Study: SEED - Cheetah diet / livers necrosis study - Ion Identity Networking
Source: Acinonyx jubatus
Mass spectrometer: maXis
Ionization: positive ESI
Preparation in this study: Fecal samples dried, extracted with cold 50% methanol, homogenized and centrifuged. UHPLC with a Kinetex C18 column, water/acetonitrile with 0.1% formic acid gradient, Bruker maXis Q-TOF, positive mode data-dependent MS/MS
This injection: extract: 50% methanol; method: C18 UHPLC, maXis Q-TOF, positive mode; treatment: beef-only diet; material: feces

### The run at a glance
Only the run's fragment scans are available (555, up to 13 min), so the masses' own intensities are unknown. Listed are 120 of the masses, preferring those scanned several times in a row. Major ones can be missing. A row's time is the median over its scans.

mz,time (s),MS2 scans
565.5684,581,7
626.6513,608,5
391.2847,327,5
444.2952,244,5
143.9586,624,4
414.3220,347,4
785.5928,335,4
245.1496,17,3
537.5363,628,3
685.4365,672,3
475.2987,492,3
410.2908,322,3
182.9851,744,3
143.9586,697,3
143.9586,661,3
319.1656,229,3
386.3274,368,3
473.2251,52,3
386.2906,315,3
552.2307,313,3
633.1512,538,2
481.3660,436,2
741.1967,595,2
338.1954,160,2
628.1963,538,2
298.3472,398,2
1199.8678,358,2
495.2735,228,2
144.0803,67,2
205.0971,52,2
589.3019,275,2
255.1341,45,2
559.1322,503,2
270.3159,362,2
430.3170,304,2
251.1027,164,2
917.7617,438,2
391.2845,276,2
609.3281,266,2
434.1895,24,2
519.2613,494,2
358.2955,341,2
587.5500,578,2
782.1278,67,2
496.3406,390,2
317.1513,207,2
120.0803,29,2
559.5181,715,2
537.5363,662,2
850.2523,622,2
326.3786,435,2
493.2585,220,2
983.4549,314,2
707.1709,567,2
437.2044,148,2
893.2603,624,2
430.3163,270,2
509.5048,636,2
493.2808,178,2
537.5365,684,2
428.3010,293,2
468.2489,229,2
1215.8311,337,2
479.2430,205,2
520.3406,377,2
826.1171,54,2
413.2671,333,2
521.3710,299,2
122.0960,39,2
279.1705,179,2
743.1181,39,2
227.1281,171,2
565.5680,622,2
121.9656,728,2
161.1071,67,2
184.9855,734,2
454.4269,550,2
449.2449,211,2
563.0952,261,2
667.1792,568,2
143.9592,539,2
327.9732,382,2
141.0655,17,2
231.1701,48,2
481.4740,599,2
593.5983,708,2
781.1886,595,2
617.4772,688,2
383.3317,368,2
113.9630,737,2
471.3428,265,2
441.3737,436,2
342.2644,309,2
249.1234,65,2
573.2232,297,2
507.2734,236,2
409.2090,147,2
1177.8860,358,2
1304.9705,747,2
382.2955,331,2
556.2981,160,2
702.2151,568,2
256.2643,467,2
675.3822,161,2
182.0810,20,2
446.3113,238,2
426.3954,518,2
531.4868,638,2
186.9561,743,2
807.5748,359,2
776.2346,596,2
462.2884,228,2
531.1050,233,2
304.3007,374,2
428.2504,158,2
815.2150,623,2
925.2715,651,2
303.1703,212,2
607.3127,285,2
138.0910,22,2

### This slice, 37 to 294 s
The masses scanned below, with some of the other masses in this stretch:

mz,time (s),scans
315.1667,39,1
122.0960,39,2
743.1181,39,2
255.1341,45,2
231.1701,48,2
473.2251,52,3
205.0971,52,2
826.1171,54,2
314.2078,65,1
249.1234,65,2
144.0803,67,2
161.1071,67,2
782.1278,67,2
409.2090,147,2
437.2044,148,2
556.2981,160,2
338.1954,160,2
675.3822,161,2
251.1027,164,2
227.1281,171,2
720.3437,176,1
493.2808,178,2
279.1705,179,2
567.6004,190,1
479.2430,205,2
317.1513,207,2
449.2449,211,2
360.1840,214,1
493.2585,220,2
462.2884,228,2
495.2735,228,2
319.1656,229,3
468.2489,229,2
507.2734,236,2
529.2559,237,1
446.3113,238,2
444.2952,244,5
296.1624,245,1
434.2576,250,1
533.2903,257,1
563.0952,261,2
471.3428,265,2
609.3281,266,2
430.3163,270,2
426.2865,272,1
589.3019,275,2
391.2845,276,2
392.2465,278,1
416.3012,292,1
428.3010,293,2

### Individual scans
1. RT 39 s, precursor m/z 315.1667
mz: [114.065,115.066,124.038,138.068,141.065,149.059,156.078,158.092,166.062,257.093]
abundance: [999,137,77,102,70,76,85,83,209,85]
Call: C13H23N4O5+; most likely C13H22N4O5 as [M+H]+. No structure assigned. Confidence 0.80.
Annotated peaks:
- m/z 114.065 C4H8N3O+
- m/z 124.038 C6H6NO2+ (loss of C7H17N3O3)
- m/z 138.068 C8H10O2+•
- m/z 141.065 C6H9N2O2+ (loss of C7H14N2O3)
- m/z 149.059 C9H9O2+ (loss of C4H14N4O3)
- m/z 158.092 C6H12N3O2+ (loss of C7H11NO3)
- m/z 166.062 C9H10O3+•

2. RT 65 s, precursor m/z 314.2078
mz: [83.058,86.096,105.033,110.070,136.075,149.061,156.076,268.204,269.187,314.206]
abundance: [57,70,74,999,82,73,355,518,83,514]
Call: Tentative composition C15H28N3O4+. This spectrum alone may not be enough to confirm it. Confidence 0.82.
Possible structures for C15H27N3O4 [M+H]+ (probability):
- 0.11 CCCCCC(O)C(CCO)n1cnc(CC(N)C(=O)O)c1 (in silico)
- 0.89 not listed
Annotated peaks:
- m/z 86.096 C5H12N+
- m/z 105.033 C7H5O+
- m/z 110.070 C5H8N3+
- m/z 136.075 C8H10NO+ (loss of C7H18N2O3)
- m/z 156.076 C6H10N3O2+ (loss of C9H18O2)
- m/z 314.206 precursor

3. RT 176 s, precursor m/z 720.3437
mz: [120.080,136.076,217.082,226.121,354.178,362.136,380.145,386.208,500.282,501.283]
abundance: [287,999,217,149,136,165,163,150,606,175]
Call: Low-mass fragments fit 136.076 C8H10NO+, 120.080 C8H10N+. Commonly read as 136.076 (tyrosine immonium), 120.080 (phenylalanine immonium), though other structures fit.

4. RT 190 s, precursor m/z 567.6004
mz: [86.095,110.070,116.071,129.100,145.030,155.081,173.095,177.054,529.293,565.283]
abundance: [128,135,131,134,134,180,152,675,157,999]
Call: Low-mass fragments fit 155.081 C7H11N2O2+, 116.071 C5H10NO2+.

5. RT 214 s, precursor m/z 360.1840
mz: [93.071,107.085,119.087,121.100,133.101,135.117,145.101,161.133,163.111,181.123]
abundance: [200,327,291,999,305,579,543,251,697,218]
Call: Low-mass fragments fit 163.111 C11H15O+, 145.101 C11H13+, 135.117 C10H15+, 133.101 C10H13+, 107.085 C8H11+.

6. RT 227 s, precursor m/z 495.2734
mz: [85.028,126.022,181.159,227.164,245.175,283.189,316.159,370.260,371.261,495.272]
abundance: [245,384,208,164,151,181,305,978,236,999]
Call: C22H43N2O8S+; most likely C22H42N2O8S as [M+H]+. No structure assigned. Confidence 0.86.
Possible structures for C22H42N2O8S [M+H]+ (probability):
- 0.21 C[N+](C)(C)CC(CC(=O)[O-])OC(=O)CCCCCCCCCCCC(=O)NCCS(=O)(=O)O (in silico)
- 0.79 not listed
Annotated peaks:
- m/z 85.028 C4H5O2+
- m/z 126.022 C2H8NO3S+
- m/z 181.159 C12H21O+
- m/z 227.164 C13H23O3+
- m/z 245.175 C13H25O4+
- m/z 283.189 C16H27O4+
- m/z 495.272 precursor

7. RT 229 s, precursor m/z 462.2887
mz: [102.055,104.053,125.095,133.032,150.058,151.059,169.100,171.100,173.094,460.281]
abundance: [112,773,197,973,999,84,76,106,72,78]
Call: Tentative composition C23H44NO6S+. Confidence 0.52.
Annotated peaks:
- m/z 102.055 C4H8NO2+
- m/z 104.053 C4H10NS+
- m/z 125.095 C8H13O+
- m/z 133.032 C5H9O2S+
- m/z 150.058 C5H12NO2S+
- m/z 171.100 C9H15O3+

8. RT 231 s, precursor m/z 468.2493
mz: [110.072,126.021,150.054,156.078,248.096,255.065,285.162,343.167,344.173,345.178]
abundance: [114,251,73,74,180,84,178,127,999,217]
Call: Tentative composition C26H34N3O5+. This spectrum alone may not be enough to confirm it. Confidence 0.56.
Annotated peaks:
- m/z 110.072 C5H8N3+
- m/z 150.054 C8H8NO2+
- m/z 255.065 C15H11O4+
- m/z 285.162 C22H21+ (loss of C4H13N3O5)
- m/z 344.173 C19H24N2O4+•

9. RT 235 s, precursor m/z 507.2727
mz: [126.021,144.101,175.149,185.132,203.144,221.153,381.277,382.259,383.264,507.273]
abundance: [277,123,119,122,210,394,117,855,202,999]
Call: Tentative composition C23H43N2O8S+. Confidence 0.51.
Annotated peaks:
- m/z 126.021 C2H8NO3S+
- m/z 144.101 C7H14NO2+
- m/z 185.132 C14H17+
- m/z 221.153 C14H21O2+
- m/z 382.259 C21H36NO5+ (loss of C2H7NO3S)
- m/z 507.273 precursor

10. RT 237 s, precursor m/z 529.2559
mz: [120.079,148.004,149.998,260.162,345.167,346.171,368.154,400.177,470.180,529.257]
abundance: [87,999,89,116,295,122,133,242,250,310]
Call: Tentative composition C23H42N2NaO8S+. Confidence 0.65.
Annotated peaks:
- m/z 148.004 C2H7NNaO3S+
- m/z 149.998 C5H5NNaOS+
- m/z 260.162 C14H23NNaO2+
- m/z 368.154 C15H25N2NaO7+•
- m/z 400.177 C19H30NO6S+
- m/z 470.180 C20H33NNaO8S+ (loss of C3H9N)
- m/z 529.257 precursor

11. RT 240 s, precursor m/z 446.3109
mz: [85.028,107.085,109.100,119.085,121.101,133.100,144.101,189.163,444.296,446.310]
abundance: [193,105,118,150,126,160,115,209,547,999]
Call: Tentative composition C23H44NO7+. This scan alone may not settle the call. Confidence 0.70.
Annotated peaks:
- m/z 85.028 C4H5O2+
- m/z 107.085 C8H11+
- m/z 109.100 C8H13+
- m/z 119.085 C9H11+
- m/z 121.101 C9H13+
- m/z 144.101 C7H14NO2+
- m/z 189.163 C14H21+
- m/z 446.310 precursor

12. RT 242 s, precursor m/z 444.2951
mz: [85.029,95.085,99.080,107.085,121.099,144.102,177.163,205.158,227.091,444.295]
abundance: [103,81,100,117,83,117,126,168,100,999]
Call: Tentative composition C23H42NO7+. Confidence 0.69.
Annotated peaks:
- m/z 85.029 C4H5O2+
- m/z 95.085 C7H11+
- m/z 99.080 C6H11O+
- m/z 107.085 C8H11+
- m/z 144.102 C7H14NO2+
- m/z 177.163 C13H21+
- m/z 205.158 C14H21O+
- m/z 227.091 C11H15O5+
- m/z 444.295 precursor

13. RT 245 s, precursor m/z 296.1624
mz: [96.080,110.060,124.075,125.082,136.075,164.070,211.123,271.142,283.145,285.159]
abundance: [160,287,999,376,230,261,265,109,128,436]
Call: Low-mass fragments fit 136.075 C8H10NO+, 124.075 C7H10NO+, 110.060 C6H8NO+. Commonly read as 136.075 (tyrosine immonium), though other structures fit.

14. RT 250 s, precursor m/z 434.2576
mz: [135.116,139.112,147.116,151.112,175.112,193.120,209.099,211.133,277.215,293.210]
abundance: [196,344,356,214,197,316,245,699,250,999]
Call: Low-mass fragments fit 151.112 C10H15O+, 139.112 C9H15O+, 135.116 C10H15+.

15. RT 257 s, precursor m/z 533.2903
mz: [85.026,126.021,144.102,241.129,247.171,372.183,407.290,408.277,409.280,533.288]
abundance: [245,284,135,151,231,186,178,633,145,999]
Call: Low-mass fragments fit 144.102 C7H14NO2+.

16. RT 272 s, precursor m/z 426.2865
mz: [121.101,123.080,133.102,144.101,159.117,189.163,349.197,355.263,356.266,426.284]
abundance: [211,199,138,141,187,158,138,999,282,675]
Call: Tentative composition C23H40NO6+. This scan alone may not settle the call.

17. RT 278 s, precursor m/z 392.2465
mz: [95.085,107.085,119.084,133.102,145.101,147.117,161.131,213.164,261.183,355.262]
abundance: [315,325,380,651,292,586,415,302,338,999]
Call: Low-mass fragments fit 147.117 C11H15+, 145.101 C11H13+, 107.085 C8H11+, 95.085 C7H11+.

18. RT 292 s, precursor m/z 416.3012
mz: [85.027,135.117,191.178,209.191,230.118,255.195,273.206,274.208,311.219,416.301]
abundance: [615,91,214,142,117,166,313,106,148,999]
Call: Level 3: CAR 15:1;O2 | C22H41NO6 | [M+H]+. Only the carbons, unsaturation and extra oxygens of the chain are known.
Annotated peaks:
- m/z 85.027 C4H5O2+
- m/z 135.117 C10H15+
- m/z 255.195 C15H27O3+ (loss of C7H15NO3)
- m/z 273.206 C15H29O4+ (loss of C7H13NO2)
- m/z 416.301 precursor

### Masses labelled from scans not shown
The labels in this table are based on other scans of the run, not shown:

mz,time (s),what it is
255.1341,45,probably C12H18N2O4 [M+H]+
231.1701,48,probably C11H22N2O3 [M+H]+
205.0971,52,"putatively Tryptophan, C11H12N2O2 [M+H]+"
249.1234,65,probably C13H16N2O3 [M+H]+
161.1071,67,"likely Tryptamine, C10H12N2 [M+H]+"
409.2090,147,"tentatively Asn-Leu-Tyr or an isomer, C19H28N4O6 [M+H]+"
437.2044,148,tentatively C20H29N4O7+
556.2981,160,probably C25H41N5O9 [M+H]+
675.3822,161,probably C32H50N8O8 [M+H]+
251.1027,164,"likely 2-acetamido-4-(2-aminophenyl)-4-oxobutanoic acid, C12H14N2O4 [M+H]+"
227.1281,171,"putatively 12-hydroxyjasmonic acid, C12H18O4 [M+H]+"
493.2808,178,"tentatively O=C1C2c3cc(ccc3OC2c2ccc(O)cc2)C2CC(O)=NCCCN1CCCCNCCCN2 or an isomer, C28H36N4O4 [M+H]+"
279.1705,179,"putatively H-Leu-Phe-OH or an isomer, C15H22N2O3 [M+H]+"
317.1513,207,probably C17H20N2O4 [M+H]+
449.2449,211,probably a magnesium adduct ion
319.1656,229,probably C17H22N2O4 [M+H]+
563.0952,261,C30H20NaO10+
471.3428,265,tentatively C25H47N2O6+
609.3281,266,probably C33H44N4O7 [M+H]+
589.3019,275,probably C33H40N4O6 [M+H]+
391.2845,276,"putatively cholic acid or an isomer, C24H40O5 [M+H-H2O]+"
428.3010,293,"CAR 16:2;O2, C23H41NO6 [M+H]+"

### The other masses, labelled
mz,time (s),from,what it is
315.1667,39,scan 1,probably C13H22N4O5 [M+H]+
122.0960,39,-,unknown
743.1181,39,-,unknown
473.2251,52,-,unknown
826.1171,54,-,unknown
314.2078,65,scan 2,tentatively C15H28N3O4+
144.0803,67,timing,probably [M+H-NH3]+ of the molecule that gives 161.1071 (likely Tryptamine)
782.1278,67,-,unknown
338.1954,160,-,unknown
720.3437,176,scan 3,unknown
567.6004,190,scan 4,unknown
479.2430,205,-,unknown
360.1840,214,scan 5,unknown
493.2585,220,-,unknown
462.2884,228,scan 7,tentatively C23H44NO6S+
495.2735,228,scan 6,probably C22H42N2O8S [M+H]+
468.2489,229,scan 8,tentatively C26H34N3O5+
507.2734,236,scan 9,tentatively C23H43N2O8S+
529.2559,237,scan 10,tentatively C23H42N2NaO8S+
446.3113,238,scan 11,tentatively C23H44NO7+
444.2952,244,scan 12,tentatively C23H42NO7+
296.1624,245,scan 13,unknown
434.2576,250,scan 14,unknown
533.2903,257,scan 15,unknown
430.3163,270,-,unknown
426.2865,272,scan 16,tentatively C23H40NO6+
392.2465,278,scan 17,unknown
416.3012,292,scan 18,"CAR 15:1;O2, C22H41NO6 [M+H]+"

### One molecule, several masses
- At 67 s, 2 masses probably come from one molecule, likely Tryptamine (C10H12N2): 161.1071 [M+H]+ and 144.0803 [M+H-NH3]+.